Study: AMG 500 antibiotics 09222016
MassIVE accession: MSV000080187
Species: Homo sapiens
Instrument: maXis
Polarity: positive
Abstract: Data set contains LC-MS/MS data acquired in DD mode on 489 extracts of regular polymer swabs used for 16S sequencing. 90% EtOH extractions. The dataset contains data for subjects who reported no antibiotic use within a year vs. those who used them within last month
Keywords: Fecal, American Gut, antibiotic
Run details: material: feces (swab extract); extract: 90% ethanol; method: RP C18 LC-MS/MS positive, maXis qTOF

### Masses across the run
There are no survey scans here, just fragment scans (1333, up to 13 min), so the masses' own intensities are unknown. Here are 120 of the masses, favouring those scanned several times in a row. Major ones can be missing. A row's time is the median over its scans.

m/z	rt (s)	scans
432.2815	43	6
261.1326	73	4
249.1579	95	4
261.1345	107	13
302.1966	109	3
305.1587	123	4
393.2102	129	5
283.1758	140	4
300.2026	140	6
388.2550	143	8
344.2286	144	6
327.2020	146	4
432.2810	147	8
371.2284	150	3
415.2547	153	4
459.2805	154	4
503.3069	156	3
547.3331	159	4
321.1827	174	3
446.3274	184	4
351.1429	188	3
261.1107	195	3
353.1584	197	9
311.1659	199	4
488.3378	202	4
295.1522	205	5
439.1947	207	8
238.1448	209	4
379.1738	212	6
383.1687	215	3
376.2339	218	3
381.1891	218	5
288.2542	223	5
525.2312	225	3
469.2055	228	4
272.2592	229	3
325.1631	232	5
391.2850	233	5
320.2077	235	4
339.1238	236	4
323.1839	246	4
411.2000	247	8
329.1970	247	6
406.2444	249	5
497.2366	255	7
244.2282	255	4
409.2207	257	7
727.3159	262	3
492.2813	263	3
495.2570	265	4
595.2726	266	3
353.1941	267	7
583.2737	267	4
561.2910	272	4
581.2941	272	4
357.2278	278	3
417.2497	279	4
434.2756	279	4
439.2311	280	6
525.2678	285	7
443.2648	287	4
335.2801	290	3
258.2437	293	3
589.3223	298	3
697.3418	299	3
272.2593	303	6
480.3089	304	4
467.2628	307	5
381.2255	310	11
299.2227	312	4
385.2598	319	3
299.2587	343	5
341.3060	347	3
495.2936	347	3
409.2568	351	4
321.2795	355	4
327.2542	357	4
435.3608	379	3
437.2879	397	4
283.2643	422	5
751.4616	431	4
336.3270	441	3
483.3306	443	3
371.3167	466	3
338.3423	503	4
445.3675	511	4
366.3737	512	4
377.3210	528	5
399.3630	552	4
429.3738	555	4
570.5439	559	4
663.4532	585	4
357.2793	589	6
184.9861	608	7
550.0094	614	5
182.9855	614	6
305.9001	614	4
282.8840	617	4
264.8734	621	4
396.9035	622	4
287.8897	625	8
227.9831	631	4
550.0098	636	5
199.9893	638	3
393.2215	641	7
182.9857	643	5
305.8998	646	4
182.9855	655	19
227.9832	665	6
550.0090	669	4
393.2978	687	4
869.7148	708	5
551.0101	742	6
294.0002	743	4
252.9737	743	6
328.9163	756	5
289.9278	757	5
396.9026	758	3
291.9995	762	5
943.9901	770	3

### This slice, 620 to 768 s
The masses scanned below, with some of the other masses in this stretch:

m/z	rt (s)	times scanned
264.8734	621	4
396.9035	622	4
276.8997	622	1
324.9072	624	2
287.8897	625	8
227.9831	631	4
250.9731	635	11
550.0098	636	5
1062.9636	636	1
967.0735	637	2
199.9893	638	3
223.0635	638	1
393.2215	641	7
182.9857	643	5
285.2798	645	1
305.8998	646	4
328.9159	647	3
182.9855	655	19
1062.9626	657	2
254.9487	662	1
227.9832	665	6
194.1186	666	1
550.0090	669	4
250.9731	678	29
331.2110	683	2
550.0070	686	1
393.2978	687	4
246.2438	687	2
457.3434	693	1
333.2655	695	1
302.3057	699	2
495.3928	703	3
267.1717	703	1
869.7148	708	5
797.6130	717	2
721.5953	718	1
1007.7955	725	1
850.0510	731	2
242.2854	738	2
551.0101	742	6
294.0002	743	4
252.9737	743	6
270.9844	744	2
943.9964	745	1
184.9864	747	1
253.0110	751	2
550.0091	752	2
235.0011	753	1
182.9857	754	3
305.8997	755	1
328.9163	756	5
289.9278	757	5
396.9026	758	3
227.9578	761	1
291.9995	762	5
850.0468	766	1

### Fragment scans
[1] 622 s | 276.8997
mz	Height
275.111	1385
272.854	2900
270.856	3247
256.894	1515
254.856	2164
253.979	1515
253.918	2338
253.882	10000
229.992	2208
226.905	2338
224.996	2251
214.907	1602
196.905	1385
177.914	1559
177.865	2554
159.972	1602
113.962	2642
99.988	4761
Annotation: Likely inorganic or metal-containing ion. Estimated probability 0.65.

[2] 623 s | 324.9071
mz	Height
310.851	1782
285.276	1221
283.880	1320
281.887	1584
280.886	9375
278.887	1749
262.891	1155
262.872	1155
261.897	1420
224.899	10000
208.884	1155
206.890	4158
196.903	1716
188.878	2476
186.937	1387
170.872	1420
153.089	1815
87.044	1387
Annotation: Likely inorganic or metal-containing ion. Estimated probability 0.65.

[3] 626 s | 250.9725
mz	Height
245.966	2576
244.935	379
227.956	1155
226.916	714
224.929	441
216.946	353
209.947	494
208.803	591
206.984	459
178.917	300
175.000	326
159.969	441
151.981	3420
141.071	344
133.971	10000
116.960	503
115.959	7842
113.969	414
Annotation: Likely inorganic or metal-containing ion. Estimated probability 0.80.

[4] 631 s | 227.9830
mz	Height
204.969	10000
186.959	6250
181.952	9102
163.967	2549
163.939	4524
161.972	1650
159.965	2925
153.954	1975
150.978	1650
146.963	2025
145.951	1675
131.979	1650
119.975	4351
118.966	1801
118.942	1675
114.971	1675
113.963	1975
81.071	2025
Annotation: Likely inorganic or metal-containing ion. Estimated probability 0.65.

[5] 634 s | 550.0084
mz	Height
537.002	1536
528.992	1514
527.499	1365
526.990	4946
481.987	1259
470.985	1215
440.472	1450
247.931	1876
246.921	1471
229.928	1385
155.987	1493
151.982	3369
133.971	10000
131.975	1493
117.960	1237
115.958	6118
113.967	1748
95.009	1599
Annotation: Likely inorganic or metal-containing ion. Estimated probability 0.65.

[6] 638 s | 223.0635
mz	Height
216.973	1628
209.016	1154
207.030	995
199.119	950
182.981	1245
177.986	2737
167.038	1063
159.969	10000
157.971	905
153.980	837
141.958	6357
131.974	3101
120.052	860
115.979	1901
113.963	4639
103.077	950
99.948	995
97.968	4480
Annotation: Likely inorganic or metal-containing ion. Estimated probability 0.80.

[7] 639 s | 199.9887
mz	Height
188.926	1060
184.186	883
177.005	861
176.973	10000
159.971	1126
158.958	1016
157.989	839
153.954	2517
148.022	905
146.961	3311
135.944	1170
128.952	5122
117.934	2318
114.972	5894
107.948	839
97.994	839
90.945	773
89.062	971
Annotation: Likely inorganic or metal-containing ion. Estimated probability 0.80.

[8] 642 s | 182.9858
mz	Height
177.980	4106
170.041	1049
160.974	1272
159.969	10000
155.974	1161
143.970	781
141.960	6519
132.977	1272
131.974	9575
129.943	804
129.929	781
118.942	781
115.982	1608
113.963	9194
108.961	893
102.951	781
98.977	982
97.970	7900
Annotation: Likely inorganic or metal-containing ion. Estimated probability 0.80.

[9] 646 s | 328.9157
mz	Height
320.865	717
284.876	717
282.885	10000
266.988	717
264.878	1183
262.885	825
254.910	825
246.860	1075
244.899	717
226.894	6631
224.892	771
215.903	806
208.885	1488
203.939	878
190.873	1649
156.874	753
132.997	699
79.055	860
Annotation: Likely inorganic or metal-containing ion. Estimated probability 0.65.

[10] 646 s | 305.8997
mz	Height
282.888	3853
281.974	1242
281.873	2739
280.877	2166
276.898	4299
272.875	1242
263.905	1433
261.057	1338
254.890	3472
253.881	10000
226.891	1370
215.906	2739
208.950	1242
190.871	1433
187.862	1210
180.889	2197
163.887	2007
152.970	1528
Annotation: Likely inorganic or metal-containing ion. Estimated probability 0.65.

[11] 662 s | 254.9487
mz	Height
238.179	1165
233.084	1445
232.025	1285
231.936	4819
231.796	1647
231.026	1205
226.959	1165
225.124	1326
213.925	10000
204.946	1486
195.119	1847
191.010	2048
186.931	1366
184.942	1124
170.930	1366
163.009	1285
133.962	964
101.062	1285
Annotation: Ion formula probably C7H6Cl3N2O2+. This scan alone may not settle the call. Much of the strong signal is not assigned to this ion.

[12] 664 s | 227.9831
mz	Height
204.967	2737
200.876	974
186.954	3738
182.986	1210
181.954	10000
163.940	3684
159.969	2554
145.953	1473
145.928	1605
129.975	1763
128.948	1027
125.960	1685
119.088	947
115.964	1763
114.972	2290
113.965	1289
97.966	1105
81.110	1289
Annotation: Likely inorganic or metal-containing ion. Estimated probability 0.65.

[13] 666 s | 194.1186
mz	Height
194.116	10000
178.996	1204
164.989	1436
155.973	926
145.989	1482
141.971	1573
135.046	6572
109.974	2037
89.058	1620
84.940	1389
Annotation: The ion is C11H16NO2+. This scan alone may not settle the call. Much of the strong signal is not assigned to this ion.

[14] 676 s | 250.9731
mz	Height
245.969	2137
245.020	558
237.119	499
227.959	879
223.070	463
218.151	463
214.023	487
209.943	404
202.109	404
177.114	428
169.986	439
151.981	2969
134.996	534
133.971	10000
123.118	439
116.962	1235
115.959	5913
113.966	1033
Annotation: Likely inorganic or metal-containing ion. Estimated probability 0.80.

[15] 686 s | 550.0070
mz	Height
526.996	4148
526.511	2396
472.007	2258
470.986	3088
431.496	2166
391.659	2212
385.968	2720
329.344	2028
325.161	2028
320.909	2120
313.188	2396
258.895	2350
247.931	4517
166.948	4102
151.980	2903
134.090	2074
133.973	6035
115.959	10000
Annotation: Likely inorganic or metal-containing ion. Estimated probability 0.65.

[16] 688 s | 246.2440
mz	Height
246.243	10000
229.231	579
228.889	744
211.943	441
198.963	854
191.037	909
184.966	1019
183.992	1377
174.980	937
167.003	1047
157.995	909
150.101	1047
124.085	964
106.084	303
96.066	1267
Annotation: Ion formula probably C14H32NO2+. This scan alone may not settle the call.

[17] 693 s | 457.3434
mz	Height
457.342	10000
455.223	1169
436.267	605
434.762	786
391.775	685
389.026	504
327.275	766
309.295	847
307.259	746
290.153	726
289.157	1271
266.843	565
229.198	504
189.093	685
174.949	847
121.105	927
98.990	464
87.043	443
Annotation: Ion formula probably C24H51NaO4P+. Another ion of the same compound would help confirm this.

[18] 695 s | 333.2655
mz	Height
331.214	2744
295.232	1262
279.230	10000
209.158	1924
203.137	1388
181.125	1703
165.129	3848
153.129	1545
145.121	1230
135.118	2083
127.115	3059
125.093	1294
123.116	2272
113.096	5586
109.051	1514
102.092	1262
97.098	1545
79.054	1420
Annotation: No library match. Formula: undetermined. Small ions: 102.092 C5H12NO+, 79.054 C6H7+.

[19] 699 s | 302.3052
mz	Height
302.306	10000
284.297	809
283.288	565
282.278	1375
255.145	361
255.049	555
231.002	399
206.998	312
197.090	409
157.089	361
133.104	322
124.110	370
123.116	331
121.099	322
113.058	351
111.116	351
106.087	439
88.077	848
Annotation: Ion formula probably C18H40NO2+.

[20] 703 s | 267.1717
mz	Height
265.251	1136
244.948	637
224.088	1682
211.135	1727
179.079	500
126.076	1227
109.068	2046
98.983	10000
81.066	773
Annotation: Likely formula C12H27O4P ([M+H]+, ion C12H28O4P+). Estimated probability 0.86. Class: Organic phosphoric acids and derivatives. This scan alone may not settle the call.
Structure candidates for C12H27O4P [M+H]+, most likely first: Tributyl phosphate, CCCCOP(=O)(OCCCC)OCCCC (0.28); Triisobutyl phosphate, CC(C)COP(=O)(OCC(C)C)OCC(C)C (0.03); something else (0.69)
Annotated peaks: 98.983: H4O4P+ (loss of C12H24)

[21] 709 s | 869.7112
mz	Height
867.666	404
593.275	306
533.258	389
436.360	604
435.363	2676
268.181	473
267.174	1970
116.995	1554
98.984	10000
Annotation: Ion formula probably C48H103O8P2+. Another ion of the same compound would help confirm this. Estimated probability 0.76.
Annotated peaks: 98.984: H4O4P+; 267.174: C19H23O+; 435.363: C31H47O+

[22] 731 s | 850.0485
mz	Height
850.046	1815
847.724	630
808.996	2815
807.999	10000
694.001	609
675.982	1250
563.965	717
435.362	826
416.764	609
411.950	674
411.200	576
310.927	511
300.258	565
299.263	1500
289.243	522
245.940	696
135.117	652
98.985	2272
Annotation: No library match. Formula: undetermined. Losses from the precursor: C3H6 to 807.999. Small ions: 135.117 C10H15+.

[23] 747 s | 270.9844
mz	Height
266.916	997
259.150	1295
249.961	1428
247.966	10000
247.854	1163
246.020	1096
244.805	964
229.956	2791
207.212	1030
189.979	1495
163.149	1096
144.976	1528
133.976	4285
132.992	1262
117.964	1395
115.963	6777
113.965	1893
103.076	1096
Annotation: Likely inorganic or metal-containing ion. Estimated probability 0.65.

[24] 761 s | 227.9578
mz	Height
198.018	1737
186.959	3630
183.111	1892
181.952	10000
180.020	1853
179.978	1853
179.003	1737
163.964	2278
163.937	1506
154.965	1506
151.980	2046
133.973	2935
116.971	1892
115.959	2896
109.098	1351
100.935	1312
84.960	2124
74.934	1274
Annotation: Likely inorganic or metal-containing ion. Estimated probability 0.65.

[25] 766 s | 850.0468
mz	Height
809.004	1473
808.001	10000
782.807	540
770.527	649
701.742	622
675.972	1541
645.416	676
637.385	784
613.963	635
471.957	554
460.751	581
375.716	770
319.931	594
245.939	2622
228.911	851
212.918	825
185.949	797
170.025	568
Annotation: Ion formula probably C36H25KN7O10S3+. Estimated probability 0.58.
Annotated peaks: 228.911: C3HO8S2+; 808.001: C33H19KN7O10S3+ (loss of C3H6)

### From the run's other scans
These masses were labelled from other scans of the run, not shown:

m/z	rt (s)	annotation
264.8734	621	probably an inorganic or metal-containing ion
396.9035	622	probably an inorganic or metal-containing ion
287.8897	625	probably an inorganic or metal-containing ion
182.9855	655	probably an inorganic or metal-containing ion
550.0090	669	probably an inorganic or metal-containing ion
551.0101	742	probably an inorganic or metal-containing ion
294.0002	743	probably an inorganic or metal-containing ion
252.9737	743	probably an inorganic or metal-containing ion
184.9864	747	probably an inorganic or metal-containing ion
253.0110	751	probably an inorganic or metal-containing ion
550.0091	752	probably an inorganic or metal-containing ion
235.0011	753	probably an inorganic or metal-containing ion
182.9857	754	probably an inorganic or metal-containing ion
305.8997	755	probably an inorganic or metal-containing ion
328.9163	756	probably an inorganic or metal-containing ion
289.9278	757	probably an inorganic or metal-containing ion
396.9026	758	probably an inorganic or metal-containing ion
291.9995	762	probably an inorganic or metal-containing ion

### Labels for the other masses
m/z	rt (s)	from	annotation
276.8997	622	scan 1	probably an inorganic or metal-containing ion
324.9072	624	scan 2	probably an inorganic or metal-containing ion
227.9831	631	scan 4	probably an inorganic or metal-containing ion
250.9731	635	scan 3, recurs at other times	probably an inorganic or metal-containing ion (perhaps background, or a peak's tail)
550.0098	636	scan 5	probably an inorganic or metal-containing ion
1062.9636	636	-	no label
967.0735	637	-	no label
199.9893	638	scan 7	probably an inorganic or metal-containing ion
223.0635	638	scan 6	probably an inorganic or metal-containing ion
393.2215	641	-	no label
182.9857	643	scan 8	probably an inorganic or metal-containing ion
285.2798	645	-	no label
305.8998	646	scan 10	probably an inorganic or metal-containing ion
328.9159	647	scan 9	probably an inorganic or metal-containing ion
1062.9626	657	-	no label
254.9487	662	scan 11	tentatively C7H6Cl3N2O2+ (the spectrum may be mixed)
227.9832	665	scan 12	probably an inorganic or metal-containing ion
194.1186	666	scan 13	probably C11H16NO2+ (the spectrum may be mixed)
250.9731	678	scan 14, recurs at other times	probably an inorganic or metal-containing ion (perhaps background, or a peak's tail)
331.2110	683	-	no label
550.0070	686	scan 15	probably an inorganic or metal-containing ion
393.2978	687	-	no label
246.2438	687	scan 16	tentatively C14H32NO2+
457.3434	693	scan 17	tentatively C24H51NaO4P+
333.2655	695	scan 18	no label
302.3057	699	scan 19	tentatively C18H40NO2+
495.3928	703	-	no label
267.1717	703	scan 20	probably C12H27O4P [M+H]+
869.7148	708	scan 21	tentatively C48H103O8P2+
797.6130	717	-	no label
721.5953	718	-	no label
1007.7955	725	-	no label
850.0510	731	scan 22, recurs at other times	no label (perhaps background, or a peak's tail)
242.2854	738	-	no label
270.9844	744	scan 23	probably an inorganic or metal-containing ion
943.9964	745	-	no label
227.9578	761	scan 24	probably an inorganic or metal-containing ion
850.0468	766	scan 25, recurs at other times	tentatively C36H25KN7O10S3+ (perhaps background, or a peak's tail)